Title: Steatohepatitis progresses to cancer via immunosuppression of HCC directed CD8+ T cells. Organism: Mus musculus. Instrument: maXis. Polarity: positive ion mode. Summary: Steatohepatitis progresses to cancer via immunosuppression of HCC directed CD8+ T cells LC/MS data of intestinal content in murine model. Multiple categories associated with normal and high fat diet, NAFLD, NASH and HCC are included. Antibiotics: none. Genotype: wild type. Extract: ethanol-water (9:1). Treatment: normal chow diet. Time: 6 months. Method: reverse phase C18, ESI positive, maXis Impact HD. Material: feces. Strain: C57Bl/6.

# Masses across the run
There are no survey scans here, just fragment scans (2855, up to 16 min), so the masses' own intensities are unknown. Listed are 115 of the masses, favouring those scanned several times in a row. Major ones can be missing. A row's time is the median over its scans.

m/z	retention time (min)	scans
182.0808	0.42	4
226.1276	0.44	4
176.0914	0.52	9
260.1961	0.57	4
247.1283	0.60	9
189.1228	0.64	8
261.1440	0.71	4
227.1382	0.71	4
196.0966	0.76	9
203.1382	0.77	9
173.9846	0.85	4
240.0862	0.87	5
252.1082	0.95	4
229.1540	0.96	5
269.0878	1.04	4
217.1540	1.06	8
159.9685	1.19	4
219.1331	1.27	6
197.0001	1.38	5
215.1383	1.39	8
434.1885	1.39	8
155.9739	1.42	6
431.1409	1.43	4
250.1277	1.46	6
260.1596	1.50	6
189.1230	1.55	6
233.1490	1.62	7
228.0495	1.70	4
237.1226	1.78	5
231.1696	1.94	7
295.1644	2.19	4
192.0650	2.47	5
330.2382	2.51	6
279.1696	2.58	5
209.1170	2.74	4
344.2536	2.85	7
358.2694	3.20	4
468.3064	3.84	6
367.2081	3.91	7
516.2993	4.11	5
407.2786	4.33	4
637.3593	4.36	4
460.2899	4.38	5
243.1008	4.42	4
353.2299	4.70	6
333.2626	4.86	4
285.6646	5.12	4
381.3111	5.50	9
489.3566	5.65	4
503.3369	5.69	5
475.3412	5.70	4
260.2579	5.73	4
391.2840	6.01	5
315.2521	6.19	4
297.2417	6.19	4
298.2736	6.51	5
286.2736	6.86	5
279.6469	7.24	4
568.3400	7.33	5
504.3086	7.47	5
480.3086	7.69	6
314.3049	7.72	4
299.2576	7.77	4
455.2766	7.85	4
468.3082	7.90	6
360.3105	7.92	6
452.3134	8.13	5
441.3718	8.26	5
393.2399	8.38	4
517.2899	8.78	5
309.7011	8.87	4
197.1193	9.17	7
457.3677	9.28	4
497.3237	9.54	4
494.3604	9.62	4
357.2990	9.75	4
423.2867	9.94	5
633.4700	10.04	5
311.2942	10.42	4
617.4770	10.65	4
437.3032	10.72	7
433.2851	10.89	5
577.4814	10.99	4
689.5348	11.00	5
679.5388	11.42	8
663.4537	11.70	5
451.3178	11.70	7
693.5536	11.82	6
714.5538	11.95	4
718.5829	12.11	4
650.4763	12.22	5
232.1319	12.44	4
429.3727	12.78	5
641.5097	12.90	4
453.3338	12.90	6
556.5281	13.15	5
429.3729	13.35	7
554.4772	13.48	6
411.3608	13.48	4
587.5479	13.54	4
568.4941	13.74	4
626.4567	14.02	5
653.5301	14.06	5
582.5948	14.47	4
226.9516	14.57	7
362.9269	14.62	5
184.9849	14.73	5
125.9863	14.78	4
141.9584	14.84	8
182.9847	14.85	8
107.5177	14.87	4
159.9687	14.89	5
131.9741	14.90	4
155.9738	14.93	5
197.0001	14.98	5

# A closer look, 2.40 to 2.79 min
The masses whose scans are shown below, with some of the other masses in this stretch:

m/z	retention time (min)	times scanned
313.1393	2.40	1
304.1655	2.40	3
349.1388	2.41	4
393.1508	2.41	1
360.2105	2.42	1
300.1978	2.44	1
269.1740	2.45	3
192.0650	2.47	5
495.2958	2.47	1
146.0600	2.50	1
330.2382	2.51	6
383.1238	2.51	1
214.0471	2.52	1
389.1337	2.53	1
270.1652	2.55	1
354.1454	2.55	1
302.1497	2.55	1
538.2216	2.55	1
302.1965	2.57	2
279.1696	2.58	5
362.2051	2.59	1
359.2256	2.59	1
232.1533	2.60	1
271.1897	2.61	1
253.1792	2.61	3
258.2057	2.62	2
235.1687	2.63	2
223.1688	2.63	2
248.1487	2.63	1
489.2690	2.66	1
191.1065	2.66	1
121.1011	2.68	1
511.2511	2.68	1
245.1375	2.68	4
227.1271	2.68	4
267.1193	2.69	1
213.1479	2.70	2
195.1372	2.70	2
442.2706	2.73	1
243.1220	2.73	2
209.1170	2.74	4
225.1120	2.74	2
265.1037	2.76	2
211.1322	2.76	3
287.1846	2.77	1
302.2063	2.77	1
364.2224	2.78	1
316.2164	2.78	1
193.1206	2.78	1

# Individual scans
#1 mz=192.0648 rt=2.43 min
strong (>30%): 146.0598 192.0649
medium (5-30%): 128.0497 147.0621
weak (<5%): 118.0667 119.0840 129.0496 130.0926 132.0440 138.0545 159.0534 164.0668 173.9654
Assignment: Ion formula C10H10NO3+; adduct and structure open.
Peak formulas, by exact mass:
  192.0649 precursor
  146.0598 C9H8NO+ (CH2O2 lost)
  128.0497 C9H6N+ (CH2O2 + H2O lost)

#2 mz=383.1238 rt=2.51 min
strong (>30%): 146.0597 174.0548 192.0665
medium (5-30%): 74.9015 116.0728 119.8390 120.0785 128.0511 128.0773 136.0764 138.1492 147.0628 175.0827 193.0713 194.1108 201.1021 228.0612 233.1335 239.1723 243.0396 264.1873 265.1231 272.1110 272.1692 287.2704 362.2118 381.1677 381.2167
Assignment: Ion formula probably C20H19N2O6+. This ion alone may not settle the call.
Peak formulas, by exact mass:
  265.1231 C18H17O2+
  243.0396 C12H7N2O4+
  233.1335 C18H17+
  201.1021 C12H13N2O+
  192.0665 C10H10NO3+
  174.0548 C10H8NO2+
  146.0597 C9H8NO+
  136.0764 C8H10NO+

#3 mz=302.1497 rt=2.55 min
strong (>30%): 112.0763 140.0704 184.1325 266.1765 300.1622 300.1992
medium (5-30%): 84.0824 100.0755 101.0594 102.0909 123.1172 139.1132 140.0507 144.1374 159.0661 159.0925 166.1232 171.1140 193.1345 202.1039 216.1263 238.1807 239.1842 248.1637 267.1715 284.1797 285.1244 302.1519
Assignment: Ion formula probably C16H20N3O3+. This scan alone may not settle the call.

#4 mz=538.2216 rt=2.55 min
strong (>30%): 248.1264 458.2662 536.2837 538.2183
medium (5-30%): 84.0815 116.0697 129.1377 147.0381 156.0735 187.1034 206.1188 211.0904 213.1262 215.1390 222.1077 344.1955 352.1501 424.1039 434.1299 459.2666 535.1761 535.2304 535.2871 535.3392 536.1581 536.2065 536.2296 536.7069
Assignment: Ion formula probably C25H36N3O8S+. This scan alone may not settle the call.
Peak formulas, by exact mass:
  538.2183 precursor
  458.2662 C25H36N3O5+ (SO3 lost)
  434.1299 C24H22N2O4S+•
  424.1039 C19H22NO8S+
  352.1501 C16H22N3O6+
  344.1955 C19H26N3O3+
  248.1264 C14H18NO3+
  222.1077 C7H16N3O5+
  215.1390 C10H19N2O3+
  211.0904 C10H15N2OS+
  129.1377 C7H17N2+
  116.0697 C5H10NO2+
  84.0815 C5H10N+

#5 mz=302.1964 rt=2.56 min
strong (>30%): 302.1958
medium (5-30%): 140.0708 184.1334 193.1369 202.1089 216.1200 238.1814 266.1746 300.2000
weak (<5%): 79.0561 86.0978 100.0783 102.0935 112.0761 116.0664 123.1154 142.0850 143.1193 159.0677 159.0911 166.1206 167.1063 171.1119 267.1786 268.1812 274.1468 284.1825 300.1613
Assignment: Ion formula probably C15H28NO5+. This spectrum alone may not be enough to confirm it.

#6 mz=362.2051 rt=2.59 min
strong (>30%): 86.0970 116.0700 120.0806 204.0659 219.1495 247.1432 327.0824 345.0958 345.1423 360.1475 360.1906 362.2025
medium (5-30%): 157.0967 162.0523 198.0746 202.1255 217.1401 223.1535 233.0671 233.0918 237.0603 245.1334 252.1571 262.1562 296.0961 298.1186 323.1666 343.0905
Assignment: Small ions: 120.0806 C8H10N+, 116.0700 C5H10NO2+, 86.0970 C5H12N+. No formula scored well. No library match.

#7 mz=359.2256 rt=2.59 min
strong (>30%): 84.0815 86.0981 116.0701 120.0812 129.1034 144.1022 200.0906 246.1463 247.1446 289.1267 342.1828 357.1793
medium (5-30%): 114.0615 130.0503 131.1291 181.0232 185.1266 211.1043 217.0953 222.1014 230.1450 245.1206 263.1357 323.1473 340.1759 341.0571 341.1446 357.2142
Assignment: Ion formula probably C16H31N4O5+. This scan alone may not settle the call.

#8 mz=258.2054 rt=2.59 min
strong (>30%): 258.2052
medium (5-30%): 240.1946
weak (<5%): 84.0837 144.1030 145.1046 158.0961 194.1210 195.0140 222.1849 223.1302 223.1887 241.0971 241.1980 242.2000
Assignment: C14H28NO3+; most likely C14H27NO3 as [M+H]+. No structure assigned. This scan alone may not settle the call.
Peak formulas, by exact mass:
  258.2052 precursor
  240.1946 C14H26NO2+ (H2O lost)
  222.1849 C14H24NO+ (2 H2O lost)

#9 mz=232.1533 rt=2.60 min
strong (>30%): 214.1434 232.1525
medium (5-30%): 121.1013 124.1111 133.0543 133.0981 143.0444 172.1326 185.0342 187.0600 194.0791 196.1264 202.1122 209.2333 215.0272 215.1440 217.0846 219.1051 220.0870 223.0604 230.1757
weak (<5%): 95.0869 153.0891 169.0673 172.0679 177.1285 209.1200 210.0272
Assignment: Ion formula C11H22NO4+; adduct and structure open.
Peak formulas, by exact mass:
  232.1525 precursor
  214.1434 C11H20NO3+ (H2O lost)
  172.1326 C9H18NO2+ (C2H4O2 lost)
  124.1111 C8H14N+
  121.1013 C9H13+

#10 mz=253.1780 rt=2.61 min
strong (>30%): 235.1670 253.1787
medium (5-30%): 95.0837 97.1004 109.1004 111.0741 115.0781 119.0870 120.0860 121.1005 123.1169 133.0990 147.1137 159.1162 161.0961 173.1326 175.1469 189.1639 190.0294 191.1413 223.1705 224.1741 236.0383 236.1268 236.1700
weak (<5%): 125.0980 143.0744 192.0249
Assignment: Ion formula probably C15H25O3+.

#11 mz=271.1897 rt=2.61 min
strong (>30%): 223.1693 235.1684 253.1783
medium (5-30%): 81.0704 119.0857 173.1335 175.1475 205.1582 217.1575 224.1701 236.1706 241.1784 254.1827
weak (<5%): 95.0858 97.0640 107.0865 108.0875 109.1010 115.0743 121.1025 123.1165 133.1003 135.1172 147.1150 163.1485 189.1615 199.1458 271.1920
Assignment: C15H27O4+; most likely C15H26O4 as [M+H]+. No structure assigned.
Peak formulas, by exact mass:
  271.1920 precursor
  253.1783 C15H25O3+ (H2O lost)
  241.1784 C14H25O3+ (CH2O lost)
  235.1684 C15H23O2+ (2 H2O lost)
  223.1693 C14H23O2+ (CH4O2 lost)
  217.1575 C15H21O+ (3 H2O lost)
  205.1582 C14H21O+
  175.1475 C13H19+
  133.1003 C10H13+
  119.0857 C9H11+
  95.0858 C7H11+
  81.0704 C6H9+

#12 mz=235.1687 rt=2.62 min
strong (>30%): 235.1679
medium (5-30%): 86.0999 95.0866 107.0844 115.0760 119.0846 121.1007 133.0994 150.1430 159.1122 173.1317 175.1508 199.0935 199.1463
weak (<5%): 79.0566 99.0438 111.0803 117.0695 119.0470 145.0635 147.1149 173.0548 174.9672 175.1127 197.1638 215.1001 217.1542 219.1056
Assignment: Ion formula C15H23O2+; adduct and structure open.

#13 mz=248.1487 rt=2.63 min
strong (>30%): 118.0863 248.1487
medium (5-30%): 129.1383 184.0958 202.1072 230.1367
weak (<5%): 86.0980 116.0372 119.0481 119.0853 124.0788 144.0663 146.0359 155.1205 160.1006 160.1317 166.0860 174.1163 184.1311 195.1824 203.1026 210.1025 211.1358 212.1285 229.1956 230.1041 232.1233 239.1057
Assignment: [M+H]+ of C11H21NO5; best candidate, uncertain: CCOC(=O)CCNC(=O)C(O)C(C)(C)CO. This scan alone may not settle the call.
Peak formulas, by exact mass:
  248.1487 precursor
  212.1285 C11H18NO3+ (2 H2O lost)
  202.1072 C9H16NO4+ (C2H6O lost)
  184.0958 C9H14NO3+
  144.0663 C6H10NO3+
  119.0853 C9H11+
  118.0863 C5H12NO2+
Chance of each structure for C11H21NO5 [M+H]+:
  CCOC(=O)CCNC(=O)C(O)C(C)(C)CO 0.70
  other 0.30

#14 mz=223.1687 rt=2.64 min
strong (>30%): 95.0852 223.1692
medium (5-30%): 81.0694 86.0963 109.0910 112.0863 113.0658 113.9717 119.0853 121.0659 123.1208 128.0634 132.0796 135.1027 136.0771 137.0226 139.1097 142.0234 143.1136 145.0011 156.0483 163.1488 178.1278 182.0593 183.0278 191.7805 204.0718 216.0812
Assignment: Mass differences fit C2H4O2 to 163.1488. Small ions: 163.1488 C12H19+, 119.0853 C9H11+, 95.0852 C7H11+, 86.0963 C5H12N+, 81.0694 C6H9+. No formula scored well. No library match.

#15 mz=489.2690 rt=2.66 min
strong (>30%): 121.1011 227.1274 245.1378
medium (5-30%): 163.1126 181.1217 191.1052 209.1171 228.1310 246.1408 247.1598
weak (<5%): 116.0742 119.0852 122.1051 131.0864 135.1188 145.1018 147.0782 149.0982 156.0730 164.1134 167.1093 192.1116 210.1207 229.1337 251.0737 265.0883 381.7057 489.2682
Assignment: Ion formula C24H41O10+; adduct and structure open.
Peak formulas, by exact mass:
  489.2682 precursor
  245.1378 C12H21O5+
  227.1274 C12H19O4+
  209.1171 C12H17O3+
  181.1217 C11H17O2+
  163.1126 C11H15O+
  121.1011 C9H13+

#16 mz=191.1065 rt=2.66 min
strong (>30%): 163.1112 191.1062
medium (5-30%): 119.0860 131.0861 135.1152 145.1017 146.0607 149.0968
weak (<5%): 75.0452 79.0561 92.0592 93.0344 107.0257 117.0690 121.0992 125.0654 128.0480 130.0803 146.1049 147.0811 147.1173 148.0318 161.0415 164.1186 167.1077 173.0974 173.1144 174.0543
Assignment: C12H15O2+; most likely C12H14O2 as [M+H]+. No structure assigned. This scan alone may not settle the call.
Peak formulas, by exact mass:
  191.1062 precursor
  163.1112 C11H15O+ (CO lost)
  149.0968 C10H13O+ (C2H2O lost)
  147.1173 C11H15+ (CO2 lost)
  147.0811 C10H11O+ (C2H4O lost)
  145.1017 C11H13+ (CH2O2 lost)
  131.0861 C10H11+ (C2H4O2 lost)
  119.0860 C9H11+ (C3H4O2 lost)
  117.0690 C9H9+ (C3H6O2 lost)
  93.0344 C6H5O+ (C6H10O lost)
Chance of each structure for C12H14O2 [M+H]+:
  Ligustilide, CCCC=C1OC(=O)C2=C1CCC=C2 0.38
  3-butan-2-ylidene-4,5-dihydro-2-benzofuran-1-one, CCC(C)=C1OC(=O)C2=C1CCC=C2 0.08
  2-(7a-methyl-2-oxo-6,7-dihydro-1H-inden-4-yl)acetaldehyde, CC12CCC=C(CC=O)C1=CC(=O)C2 0.04
  other 0.50

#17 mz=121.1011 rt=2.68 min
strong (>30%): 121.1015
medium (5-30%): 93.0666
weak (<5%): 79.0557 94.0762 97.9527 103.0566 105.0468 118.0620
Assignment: Ion formula probably C9H13+.

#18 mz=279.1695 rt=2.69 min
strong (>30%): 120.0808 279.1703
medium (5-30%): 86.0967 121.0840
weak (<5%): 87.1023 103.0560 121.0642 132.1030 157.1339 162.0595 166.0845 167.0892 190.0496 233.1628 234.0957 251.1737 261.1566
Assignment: Tentatively H-Phe-Leu-OH, CC(C)CC(NC(=O)C(N)Cc1ccccc1)C(=O)O or a related isomer (C15H22N2O3, [M+H]+).
Peak formulas, by exact mass:
  279.1703 precursor
  120.0808 C8H10N+
  86.0967 C5H12N+

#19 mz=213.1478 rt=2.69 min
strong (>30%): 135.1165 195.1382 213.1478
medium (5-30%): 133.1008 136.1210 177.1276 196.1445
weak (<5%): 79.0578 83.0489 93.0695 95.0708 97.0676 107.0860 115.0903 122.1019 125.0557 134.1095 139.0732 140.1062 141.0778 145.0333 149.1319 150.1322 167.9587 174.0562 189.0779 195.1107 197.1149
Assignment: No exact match. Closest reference: gamma-Decalactone, CCCCCCC1CCC(=O)O1 ([M+H]+ 171.1380), shifted by +42.0106 (+C2H2O). Ion C12H21O3+, neutral C12H20O3. Treat the relationship as a lead only.
Peak formulas, by exact mass:
  213.1478 precursor
  195.1382 C12H19O2+ (H2O lost)
  177.1276 C12H17O+ (2 H2O lost)
  135.1165 C10H15+ (C2H6O3 lost)
  107.0860 C8H11+
  93.0695 C7H9+

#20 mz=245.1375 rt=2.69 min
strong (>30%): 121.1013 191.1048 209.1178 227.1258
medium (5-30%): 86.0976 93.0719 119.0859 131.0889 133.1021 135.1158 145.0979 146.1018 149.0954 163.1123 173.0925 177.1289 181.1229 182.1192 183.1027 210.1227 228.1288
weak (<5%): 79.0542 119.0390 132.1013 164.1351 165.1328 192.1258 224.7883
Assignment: Ion formula probably C12H21O5+. This scan alone may not settle the call.
Peak formulas, by exact mass:
  209.1178 C12H17O3+ (2 H2O lost)
  181.1229 C11H17O2+ (CH2O2 + H2O lost)
  163.1123 C11H15O+
  149.0954 C10H13O+
  135.1158 C10H15+
  121.1013 C9H13+
  119.0859 C9H11+
  79.0542 C6H7+

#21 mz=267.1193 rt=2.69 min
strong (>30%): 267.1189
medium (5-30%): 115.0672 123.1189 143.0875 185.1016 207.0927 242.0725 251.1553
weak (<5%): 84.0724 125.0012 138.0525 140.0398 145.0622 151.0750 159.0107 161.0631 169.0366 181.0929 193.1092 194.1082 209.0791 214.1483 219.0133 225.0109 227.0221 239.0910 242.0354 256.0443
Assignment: Ion formula C12H20NaO5+; adduct and structure open. This ion alone may not settle the call.

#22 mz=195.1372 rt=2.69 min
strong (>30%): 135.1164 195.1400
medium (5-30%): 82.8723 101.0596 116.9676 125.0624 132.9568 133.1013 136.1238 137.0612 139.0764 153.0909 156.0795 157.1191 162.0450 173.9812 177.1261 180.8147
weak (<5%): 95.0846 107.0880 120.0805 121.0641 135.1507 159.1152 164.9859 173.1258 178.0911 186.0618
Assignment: Appears at about the same time as scan 19, and together they fit one molecule, C12H20O3, as [M+H]+ there and [M+H-H2O]+ here. That would make the ion C12H19O2+.
Peak formulas, by exact mass:
  195.1400 precursor
  177.1261 C12H17O+ (H2O lost)
  153.0909 C9H13O2+ (C3H6 lost)
  135.1164 C10H15+ (C2H4O2 lost)
  133.1013 C10H13+ (C2H6O2 lost)
  121.0641 C8H9O+ (C4H10O lost)
  101.0596 C5H9O2+ (C7H10 lost)
  95.0846 C7H11+
Chance of each structure for C12H18O2 [M+H]+:
  C=C(C)C1CC=C(C)C(OC(C)=O)C1 0.33
  Pinocarvyl acetate, trans-, C=C1C(OC(C)=O)CC2CC1C2(C)C 0.07
  C=C1CCC2C(OC(C)=O)C1C2(C)C 0.03
  other 0.57

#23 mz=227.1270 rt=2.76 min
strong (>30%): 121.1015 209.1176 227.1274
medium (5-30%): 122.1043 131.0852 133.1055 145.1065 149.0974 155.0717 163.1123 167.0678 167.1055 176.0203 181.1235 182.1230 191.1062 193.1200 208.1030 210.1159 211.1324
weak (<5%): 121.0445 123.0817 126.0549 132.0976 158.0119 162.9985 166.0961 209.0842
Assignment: Ion formula C12H19O4+; adduct and structure open.
Peak formulas, by exact mass:
  227.1274 precursor
  209.1176 C12H17O3+ (H2O lost)
  191.1062 C12H15O2+ (2 H2O lost)
  167.1055 C10H15O2+ (C2H4O2 lost)
  163.1123 C11H15O+ (CH2O2 + H2O lost)
  131.0852 C10H11+
  121.1015 C9H13+
Chance of each structure for C12H18O4 [M+H]+:
  3,7-Dimethyl-2E,6E-decadien-1,10-dioic acid, CC(=CC(=O)O)CCC=C(C)CCC(=O)O 0.09
  3,7-dimethyldeca-2,7-dienedioic acid, CC(=CCC(=O)O)CCCC(C)=CC(=O)O 0.04
  other 0.87

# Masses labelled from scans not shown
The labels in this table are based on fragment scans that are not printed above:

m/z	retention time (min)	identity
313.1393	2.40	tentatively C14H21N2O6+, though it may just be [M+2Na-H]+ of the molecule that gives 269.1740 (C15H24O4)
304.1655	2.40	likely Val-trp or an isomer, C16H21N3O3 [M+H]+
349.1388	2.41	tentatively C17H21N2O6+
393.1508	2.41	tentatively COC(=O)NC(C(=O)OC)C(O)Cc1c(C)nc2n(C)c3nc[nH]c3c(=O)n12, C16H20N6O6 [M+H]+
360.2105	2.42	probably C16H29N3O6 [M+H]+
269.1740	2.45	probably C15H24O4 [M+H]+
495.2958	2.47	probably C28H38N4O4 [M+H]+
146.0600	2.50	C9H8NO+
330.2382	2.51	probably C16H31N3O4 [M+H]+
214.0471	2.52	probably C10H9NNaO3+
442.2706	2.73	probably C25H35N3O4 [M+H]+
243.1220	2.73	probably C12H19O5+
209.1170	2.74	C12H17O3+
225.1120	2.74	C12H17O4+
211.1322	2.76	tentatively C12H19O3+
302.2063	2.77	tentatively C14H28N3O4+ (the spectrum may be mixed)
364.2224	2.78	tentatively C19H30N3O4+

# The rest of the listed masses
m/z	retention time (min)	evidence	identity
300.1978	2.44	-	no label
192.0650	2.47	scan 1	C10H10NO3+
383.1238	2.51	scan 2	tentatively C20H19N2O6+
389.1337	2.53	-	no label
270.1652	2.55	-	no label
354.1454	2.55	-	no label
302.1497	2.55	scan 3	tentatively C16H20N3O3+
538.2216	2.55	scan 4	tentatively C25H36N3O8S+
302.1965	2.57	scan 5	tentatively C15H28NO5+
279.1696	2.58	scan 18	tentatively H-Phe-Leu-OH or an isomer, C15H22N2O3 [M+H]+
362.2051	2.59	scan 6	no label
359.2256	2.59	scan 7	tentatively C16H31N4O5+
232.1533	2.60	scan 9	C11H22NO4+
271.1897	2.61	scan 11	probably C15H26O4 [M+H]+
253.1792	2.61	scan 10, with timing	probably [M+H-H2O]+ of the molecule that gives 271.1897 (C15H26O4)
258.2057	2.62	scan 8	probably C14H27NO3 [M+H]+
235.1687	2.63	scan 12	probably C15H23O2+
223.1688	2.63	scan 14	no label
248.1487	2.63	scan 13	tentatively CCOC(=O)CCNC(=O)C(O)C(C)(C)CO, C11H21NO5 [M+H]+
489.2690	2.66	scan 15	C24H41O10+
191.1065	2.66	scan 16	probably C12H14O2 [M+H]+
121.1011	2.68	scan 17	tentatively C9H13+
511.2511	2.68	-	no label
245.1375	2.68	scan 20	tentatively C12H21O5+
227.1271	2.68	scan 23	C12H19O4+
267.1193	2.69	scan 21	probably C12H20NaO5+
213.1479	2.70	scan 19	probably C12H20O3 [M+H]+
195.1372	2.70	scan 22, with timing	probably [M+H-H2O]+ of the molecule that gives 213.1479 (C12H20O3)
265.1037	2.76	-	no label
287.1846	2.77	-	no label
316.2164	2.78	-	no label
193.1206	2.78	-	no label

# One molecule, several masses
- At 2.61 min, 2 masses probably come from one molecule, C15H26O4: 271.1897 [M+H]+ and 253.1792 [M+H-H2O]+.
- At 2.70 min, 2 masses probably come from one molecule, C12H20O3: 213.1479 [M+H]+ and 195.1372 [M+H-H2O]+.